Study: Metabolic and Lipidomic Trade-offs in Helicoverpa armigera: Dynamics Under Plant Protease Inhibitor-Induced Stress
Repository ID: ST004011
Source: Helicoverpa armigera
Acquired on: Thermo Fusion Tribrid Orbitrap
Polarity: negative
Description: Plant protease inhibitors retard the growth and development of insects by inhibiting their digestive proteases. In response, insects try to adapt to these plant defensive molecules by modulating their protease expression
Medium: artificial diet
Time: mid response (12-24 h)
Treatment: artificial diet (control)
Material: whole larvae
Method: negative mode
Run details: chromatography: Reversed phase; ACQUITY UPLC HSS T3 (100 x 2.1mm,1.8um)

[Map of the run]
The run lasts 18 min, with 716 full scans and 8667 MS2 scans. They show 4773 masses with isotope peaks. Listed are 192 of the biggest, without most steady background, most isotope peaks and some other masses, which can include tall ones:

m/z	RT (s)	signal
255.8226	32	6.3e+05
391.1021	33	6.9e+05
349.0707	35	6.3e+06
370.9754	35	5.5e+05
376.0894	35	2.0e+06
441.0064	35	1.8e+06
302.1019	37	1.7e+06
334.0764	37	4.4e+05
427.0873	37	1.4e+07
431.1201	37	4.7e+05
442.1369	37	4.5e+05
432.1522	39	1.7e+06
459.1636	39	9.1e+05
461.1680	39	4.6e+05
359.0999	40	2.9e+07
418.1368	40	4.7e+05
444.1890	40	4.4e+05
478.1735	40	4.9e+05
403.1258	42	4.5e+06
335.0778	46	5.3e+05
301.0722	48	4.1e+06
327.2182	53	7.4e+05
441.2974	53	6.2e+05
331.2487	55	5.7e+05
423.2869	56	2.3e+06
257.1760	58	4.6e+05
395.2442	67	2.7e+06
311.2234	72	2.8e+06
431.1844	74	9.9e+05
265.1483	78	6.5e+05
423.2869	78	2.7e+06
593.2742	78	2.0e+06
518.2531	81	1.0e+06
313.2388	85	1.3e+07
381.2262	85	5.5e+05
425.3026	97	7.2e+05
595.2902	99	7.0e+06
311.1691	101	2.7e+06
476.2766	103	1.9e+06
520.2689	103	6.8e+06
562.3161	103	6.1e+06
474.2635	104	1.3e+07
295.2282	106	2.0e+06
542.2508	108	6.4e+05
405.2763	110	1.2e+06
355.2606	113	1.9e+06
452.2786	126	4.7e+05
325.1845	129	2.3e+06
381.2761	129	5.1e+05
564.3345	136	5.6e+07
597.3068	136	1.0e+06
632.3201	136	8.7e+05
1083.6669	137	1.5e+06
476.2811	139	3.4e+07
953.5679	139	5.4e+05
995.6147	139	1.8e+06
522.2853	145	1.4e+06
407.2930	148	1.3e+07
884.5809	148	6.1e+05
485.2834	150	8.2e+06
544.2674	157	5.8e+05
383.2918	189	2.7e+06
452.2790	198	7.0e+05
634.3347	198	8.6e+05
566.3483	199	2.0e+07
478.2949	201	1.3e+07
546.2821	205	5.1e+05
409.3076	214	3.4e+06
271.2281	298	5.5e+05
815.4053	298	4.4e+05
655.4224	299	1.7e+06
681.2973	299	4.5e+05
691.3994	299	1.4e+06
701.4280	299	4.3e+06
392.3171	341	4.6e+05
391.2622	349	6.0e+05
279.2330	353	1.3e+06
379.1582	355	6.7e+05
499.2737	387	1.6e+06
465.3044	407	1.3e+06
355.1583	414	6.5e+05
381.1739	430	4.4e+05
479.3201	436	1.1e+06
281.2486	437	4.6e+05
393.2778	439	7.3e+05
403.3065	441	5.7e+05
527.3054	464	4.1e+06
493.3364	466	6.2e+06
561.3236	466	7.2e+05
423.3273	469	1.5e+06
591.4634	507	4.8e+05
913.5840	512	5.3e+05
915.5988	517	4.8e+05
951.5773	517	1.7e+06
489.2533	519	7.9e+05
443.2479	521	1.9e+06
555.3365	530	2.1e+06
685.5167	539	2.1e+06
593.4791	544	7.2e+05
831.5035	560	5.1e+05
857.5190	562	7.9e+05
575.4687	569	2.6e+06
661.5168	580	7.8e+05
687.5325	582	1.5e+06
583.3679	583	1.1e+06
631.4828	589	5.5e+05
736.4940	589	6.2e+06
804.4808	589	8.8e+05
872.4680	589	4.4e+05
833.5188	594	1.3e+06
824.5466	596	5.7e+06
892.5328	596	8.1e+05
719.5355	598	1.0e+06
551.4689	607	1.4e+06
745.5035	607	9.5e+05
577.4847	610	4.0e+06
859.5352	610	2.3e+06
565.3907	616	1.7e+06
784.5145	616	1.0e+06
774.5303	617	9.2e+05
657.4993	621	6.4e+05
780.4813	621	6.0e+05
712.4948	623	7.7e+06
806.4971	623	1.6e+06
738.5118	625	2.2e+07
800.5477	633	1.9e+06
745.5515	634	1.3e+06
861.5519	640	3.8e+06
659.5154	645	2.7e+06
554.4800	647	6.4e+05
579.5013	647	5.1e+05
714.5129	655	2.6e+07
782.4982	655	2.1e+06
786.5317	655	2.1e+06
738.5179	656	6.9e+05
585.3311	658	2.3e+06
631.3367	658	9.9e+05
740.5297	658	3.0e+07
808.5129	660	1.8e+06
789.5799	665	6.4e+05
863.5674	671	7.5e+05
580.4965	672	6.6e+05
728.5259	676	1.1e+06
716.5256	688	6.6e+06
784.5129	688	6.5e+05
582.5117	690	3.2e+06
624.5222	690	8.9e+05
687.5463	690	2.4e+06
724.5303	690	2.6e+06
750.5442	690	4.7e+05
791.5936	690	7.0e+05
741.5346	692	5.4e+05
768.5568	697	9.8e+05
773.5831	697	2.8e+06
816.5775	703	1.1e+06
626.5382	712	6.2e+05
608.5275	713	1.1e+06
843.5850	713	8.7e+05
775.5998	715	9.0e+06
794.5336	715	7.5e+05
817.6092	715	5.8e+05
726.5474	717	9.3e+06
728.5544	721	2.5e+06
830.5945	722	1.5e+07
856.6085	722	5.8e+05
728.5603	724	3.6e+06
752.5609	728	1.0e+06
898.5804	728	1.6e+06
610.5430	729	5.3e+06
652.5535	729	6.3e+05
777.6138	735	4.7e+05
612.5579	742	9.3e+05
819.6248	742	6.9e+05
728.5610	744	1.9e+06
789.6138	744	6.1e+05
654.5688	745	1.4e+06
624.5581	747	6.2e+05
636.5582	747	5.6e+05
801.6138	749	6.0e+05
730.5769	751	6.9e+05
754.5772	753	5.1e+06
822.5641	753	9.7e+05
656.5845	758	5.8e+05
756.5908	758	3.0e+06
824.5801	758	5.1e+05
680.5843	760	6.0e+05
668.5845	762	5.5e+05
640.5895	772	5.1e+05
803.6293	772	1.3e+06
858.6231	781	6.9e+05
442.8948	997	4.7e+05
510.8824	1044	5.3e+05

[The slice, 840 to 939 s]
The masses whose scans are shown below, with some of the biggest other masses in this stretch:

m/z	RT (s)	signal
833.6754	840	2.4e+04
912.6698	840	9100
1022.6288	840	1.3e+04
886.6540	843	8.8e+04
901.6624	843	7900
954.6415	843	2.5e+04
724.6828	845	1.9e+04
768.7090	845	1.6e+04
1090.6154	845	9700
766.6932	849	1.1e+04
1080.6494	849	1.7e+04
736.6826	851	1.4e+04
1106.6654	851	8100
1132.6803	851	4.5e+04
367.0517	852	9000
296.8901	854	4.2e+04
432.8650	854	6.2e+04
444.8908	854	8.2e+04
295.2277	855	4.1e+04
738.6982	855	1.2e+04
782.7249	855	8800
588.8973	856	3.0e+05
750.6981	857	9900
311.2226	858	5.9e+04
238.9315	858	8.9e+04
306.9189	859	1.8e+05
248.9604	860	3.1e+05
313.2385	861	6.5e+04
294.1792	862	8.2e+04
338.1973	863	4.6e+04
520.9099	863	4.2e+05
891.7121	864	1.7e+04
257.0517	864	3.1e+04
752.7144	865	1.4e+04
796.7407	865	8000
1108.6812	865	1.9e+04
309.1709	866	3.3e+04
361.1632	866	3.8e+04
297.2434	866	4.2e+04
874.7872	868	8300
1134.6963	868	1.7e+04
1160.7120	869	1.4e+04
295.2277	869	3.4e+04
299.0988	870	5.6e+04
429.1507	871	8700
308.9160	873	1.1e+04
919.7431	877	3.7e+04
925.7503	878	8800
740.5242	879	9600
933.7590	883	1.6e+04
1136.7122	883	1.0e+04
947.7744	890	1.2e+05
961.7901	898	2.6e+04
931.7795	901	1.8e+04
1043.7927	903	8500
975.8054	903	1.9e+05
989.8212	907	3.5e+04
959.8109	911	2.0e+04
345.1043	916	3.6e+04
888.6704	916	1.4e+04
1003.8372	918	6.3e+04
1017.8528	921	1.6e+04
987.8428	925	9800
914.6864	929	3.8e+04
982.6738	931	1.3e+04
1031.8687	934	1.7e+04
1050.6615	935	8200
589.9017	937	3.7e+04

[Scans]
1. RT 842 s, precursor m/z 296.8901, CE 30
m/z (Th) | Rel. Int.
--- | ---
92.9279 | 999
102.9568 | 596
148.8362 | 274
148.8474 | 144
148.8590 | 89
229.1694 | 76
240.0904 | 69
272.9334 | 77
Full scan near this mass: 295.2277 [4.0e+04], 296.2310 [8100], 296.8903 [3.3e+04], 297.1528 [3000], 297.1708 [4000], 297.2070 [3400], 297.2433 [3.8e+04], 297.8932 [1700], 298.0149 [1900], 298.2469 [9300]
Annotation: Likely inorganic or metal-containing ion. Confidence 0.80. The spectrum may be mixed.

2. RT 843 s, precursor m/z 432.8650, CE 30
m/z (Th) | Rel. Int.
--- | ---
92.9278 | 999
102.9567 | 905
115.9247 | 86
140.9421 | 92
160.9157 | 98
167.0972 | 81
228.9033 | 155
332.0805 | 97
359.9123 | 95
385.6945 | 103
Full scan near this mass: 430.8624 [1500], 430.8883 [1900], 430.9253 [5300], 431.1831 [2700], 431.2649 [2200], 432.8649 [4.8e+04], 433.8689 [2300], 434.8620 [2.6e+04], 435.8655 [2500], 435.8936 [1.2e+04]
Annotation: Likely inorganic or metal-containing ion. Confidence 0.80.

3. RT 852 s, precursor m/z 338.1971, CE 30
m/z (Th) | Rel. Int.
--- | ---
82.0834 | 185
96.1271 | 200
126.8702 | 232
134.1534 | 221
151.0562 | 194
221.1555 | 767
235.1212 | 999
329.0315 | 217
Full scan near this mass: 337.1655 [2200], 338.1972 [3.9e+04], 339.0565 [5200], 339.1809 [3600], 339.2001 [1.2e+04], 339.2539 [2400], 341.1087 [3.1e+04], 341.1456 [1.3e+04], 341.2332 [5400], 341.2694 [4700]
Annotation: Tentative composition C18H28NO5-. Confidence 0.66.
Annotated peaks: m/z 235.1212 C13H17NO3-•; m/z 221.1555 C14H21O2-; m/z 151.0562 C12H7-

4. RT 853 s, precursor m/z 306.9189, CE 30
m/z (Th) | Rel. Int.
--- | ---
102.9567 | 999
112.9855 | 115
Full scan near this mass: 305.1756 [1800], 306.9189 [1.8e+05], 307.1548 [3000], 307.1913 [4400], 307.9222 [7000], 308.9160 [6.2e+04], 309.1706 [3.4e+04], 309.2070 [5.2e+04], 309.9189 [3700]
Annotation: Likely salt cluster ion: C4H4O8ClNa4-. Confidence 0.97.

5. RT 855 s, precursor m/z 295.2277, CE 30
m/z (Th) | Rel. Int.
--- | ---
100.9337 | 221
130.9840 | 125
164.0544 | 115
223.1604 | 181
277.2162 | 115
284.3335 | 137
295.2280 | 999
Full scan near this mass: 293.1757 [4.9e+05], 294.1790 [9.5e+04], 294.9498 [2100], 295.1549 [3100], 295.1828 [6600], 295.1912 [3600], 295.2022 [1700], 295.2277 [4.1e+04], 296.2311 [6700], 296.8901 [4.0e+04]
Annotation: Tentative composition C18H31O3-.

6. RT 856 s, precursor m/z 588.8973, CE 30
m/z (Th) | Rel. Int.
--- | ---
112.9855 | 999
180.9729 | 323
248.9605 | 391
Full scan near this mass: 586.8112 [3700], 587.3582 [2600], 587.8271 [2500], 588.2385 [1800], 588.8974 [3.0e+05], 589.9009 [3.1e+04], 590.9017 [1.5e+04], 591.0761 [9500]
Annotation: Likely inorganic or metal-containing ion. Confidence 0.80.

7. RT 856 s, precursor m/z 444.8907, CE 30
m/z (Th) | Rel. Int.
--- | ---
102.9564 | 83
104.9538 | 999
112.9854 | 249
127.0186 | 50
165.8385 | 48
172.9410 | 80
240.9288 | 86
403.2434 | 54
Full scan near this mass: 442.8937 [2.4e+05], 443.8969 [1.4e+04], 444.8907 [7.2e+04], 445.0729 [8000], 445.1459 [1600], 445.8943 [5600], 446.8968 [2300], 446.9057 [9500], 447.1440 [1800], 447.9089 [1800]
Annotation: Likely inorganic or metal-containing ion. Confidence 0.80.

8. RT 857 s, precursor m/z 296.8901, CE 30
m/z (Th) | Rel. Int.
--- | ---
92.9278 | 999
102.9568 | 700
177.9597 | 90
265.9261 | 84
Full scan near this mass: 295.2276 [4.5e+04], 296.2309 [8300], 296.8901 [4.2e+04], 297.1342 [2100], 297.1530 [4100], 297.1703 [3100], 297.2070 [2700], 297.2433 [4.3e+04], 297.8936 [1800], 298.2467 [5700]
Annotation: Likely salt cluster ion: C3H3O6Cl2Na4-. A better scan would help confirm this. Confidence 0.93. The spectrum may be mixed.

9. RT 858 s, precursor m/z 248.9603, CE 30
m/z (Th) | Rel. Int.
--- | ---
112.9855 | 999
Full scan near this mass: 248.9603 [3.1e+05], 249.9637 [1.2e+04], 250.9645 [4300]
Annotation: Likely inorganic or metal-containing ion. Confidence 0.65.

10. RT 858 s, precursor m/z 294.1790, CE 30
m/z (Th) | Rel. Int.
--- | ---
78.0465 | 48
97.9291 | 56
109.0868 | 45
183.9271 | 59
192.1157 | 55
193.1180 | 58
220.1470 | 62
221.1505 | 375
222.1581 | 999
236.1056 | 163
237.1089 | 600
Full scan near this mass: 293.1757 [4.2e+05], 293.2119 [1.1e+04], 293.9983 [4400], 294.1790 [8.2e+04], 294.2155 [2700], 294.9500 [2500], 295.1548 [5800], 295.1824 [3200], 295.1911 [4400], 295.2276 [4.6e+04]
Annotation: The ion is C17H25O4-. What was isolated is the M+1 isotope of that ion.

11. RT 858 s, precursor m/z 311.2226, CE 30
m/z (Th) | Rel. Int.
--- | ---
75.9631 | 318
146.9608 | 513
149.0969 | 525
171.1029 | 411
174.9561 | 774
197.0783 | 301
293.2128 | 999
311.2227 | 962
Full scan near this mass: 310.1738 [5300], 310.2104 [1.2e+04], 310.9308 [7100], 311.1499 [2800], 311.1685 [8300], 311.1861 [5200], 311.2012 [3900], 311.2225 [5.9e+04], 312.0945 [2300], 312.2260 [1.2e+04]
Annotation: The ion is C18H31O4-. A better scan would help confirm this. Confidence 0.98.
Annotated peaks: m/z 311.2227 C18H31O4- precursor; m/z 293.2128 C18H29O3-; m/z 171.1029 C9H15O3-; m/z 149.0969 C10H13O-

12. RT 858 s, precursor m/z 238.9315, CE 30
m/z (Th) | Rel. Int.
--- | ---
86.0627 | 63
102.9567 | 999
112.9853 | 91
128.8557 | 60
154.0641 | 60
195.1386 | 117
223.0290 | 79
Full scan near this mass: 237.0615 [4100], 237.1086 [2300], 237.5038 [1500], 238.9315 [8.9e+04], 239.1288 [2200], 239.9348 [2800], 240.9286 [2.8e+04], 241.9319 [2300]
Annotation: Likely inorganic or metal-containing ion. A better scan would help confirm this. Confidence 0.78.

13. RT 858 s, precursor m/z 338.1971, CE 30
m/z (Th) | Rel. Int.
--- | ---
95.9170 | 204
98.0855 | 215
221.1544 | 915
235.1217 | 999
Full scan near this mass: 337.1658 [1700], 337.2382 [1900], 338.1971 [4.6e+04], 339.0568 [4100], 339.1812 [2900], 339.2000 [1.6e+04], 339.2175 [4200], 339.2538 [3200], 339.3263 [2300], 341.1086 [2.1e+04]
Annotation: Tentative composition C18H28NO5-. A better scan would help confirm this. Confidence 0.72.
Annotated peaks: m/z 235.1217 C13H17NO3-•; m/z 221.1544 C14H21O2-

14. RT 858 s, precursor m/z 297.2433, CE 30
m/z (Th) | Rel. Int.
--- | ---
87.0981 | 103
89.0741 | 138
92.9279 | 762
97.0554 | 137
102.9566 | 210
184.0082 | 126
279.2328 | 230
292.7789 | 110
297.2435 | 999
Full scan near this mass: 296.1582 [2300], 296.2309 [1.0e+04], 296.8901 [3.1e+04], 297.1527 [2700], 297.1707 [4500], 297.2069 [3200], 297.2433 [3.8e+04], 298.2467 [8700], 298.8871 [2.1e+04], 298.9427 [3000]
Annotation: Likely inorganic or metal-containing ion. Confidence 0.80. The spectrum may be mixed.

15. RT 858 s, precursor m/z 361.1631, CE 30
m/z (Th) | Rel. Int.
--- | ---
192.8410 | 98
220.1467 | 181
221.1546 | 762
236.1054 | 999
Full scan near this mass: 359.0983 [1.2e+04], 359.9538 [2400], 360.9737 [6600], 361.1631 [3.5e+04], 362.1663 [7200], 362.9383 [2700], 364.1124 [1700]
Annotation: Tentatively CC(C)(C)C1=CC(O)(CCC(=O)O)C=C(C(C)(C)C)C1=O (C17H26O4, [M-H+HCOONa]-). Another ion of the same compound would help confirm this. Confidence 0.62.
Annotated peaks: m/z 236.1054 C13H16O4-•; m/z 221.1546 C14H21O2-; m/z 220.1467 C14H20O2-•

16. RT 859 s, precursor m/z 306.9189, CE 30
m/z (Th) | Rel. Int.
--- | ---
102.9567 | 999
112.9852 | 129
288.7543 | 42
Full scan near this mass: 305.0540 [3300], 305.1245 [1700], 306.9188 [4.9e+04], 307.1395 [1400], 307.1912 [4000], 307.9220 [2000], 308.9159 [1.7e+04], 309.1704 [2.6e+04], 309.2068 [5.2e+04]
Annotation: Likely inorganic or metal-containing ion. Confidence 0.65.

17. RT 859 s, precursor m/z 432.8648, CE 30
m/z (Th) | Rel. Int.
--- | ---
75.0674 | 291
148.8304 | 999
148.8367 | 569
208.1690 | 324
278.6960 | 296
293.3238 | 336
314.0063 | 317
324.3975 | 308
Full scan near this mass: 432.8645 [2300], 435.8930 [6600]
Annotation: Likely inorganic or metal-containing ion. A better scan would help confirm this. Confidence 0.77.

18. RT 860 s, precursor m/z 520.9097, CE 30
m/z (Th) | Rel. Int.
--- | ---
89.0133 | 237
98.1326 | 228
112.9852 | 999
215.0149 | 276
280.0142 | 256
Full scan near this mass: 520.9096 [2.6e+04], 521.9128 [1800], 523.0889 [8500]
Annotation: Likely inorganic or metal-containing ion. A better scan would help confirm this. Confidence 0.78.

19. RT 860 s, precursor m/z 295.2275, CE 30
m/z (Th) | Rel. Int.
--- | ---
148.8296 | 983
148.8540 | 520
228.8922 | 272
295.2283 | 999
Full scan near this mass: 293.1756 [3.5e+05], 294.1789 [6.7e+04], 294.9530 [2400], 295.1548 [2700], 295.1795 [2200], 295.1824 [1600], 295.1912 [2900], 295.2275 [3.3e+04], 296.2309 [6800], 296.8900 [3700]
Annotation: Tentative composition C18H31O3-. Another ion of the same compound would help confirm this. Some main peaks are unassigned, so the spectrum may be mixed.

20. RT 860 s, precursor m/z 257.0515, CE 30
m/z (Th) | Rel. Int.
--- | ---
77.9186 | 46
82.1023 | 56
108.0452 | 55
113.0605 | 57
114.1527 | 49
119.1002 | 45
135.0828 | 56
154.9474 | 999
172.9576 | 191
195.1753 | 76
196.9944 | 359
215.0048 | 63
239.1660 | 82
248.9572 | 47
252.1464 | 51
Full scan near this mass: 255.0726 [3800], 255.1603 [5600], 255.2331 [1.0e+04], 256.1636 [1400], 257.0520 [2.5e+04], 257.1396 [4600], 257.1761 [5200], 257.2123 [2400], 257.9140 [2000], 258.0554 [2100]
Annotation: Likely inorganic or metal-containing ion. A better scan would help confirm this. Confidence 0.78.

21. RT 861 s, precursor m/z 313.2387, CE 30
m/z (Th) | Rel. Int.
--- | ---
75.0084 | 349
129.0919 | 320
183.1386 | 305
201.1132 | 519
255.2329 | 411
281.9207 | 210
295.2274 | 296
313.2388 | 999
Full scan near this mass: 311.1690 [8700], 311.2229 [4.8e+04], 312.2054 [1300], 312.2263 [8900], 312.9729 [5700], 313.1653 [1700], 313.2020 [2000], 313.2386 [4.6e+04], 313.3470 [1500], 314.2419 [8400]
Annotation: Likely the lipid FA 18:1;O2 (C18H34O4, [M-H]-). Confidence 0.77.
Annotated peaks: m/z 313.2388 C18H33O4- precursor; m/z 295.2274 C18H31O3-; m/z 255.2329 C16H31O2-; m/z 201.1132 C10H17O4-; m/z 183.1386 C11H19O2-; m/z 129.0919 C7H13O2-; m/z 75.0084 C2H3O3-

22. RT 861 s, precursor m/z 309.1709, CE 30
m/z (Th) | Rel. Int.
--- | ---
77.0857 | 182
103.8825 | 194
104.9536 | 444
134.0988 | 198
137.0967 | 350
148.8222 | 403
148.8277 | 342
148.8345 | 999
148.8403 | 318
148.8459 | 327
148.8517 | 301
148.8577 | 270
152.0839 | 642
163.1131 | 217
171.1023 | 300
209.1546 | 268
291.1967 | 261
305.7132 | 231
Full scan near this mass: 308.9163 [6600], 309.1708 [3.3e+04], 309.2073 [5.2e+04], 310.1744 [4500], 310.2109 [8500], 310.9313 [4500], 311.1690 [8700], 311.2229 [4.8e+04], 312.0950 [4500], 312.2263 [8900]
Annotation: Tentative composition C17H25O5-. The call may need more than this one scan. Some main peaks are unassigned, so the spectrum may be mixed. The spectrum may be mixed.

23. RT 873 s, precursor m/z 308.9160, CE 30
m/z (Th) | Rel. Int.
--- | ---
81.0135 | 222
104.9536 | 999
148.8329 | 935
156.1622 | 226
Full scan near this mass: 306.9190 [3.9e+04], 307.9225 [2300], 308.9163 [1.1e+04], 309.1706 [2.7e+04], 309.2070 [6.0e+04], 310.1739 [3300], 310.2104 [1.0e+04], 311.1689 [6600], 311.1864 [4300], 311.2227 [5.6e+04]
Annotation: Likely inorganic or metal-containing ion. Confidence 0.65. The spectrum may be mixed.

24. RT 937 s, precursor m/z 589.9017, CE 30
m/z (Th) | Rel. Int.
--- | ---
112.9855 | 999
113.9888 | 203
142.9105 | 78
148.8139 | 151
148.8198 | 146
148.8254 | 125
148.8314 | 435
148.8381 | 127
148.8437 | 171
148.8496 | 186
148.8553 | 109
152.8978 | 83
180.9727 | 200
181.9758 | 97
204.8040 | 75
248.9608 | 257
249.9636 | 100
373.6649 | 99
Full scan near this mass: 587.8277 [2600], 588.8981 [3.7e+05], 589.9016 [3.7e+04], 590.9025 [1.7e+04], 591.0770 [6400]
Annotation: Likely inorganic or metal-containing ion. Confidence 0.80.

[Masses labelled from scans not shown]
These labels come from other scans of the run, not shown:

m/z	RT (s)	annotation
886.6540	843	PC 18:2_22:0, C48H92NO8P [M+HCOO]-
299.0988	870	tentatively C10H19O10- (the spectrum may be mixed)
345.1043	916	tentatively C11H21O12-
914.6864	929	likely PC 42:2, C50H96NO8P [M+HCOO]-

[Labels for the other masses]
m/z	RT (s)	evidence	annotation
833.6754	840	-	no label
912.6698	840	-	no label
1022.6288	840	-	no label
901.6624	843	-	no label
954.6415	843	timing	probably [M+HCOO+HCOONa]- of the molecule that gives 886.6540 (PC 18:2_22:0)
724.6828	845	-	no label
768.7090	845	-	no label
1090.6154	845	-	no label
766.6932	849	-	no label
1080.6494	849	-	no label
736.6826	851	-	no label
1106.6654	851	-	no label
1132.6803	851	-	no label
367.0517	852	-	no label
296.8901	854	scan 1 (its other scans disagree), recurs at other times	probably an inorganic or metal-containing ion (perhaps background, or a peak's tail)
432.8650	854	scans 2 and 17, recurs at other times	probably an inorganic or metal-containing ion (perhaps background, or a peak's tail)
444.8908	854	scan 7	probably an inorganic or metal-containing ion
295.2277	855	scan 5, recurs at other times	tentatively C18H31O3- (perhaps background, or a peak's tail)
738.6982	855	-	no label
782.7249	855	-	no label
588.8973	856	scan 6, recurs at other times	probably an inorganic or metal-containing ion (perhaps background, or a peak's tail)
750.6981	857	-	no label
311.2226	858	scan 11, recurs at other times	probably C18H31O4- (perhaps background, or a peak's tail)
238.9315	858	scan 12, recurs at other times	probably an inorganic or metal-containing ion (perhaps background, or a peak's tail)
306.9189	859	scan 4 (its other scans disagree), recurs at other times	probably a salt cluster ion (perhaps background, or a peak's tail)
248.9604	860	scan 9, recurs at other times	probably an inorganic or metal-containing ion (perhaps background, or a peak's tail)
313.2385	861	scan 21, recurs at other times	likely FA 18:1;O2, C18H34O4 [M-H]- (perhaps background, or a peak's tail)
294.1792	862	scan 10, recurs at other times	perhaps an isotope peak of C17H25O4- (perhaps background, or a peak's tail)
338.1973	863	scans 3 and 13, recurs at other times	tentatively C18H28NO5- (perhaps background, or a peak's tail)
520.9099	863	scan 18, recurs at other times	probably an inorganic or metal-containing ion (perhaps background, or a peak's tail)
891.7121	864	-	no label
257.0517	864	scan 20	probably an inorganic or metal-containing ion
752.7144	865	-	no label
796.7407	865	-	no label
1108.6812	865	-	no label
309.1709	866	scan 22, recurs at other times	tentatively C17H25O5- (the spectrum may be mixed) (perhaps background, or a peak's tail)
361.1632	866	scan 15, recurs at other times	tentatively CC(C)(C)C1=CC(O)(CCC(=O)O)C=C(C(C)(C)C)C1=O, C17H26O4 [M-H+HCOONa]-, usually a lab contaminant (perhaps background, or a peak's tail)
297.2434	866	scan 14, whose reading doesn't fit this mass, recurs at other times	no label (perhaps background, or a peak's tail)
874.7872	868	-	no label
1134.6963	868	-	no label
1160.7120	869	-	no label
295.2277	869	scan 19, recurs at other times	tentatively C18H31O3- (the spectrum may be mixed) (perhaps background, or a peak's tail)
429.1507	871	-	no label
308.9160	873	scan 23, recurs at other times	probably an inorganic or metal-containing ion (perhaps background, or a peak's tail)
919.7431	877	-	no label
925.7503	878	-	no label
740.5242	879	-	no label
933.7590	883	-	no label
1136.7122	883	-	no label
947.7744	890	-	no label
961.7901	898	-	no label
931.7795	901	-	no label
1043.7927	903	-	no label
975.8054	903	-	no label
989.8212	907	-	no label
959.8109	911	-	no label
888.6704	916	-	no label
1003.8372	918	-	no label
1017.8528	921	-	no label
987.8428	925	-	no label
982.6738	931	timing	probably [M+HCOO+HCOONa]- of the molecule that gives 914.6864 (likely PC 42:2)
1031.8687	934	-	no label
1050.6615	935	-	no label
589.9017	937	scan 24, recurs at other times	probably an inorganic or metal-containing ion (perhaps background, or a peak's tail)

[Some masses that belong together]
- At 843 s, 2 masses probably come from one molecule, PC 18:2_22:0 (C48H92NO8P): 886.6540 [M+HCOO]- and 954.6415 [M+HCOO+HCOONa]-.
- At 929 s, 2 masses probably come from one molecule, likely PC 42:2 (C50H96NO8P): 914.6864 [M+HCOO]- and 982.6738 [M+HCOO+HCOONa]-.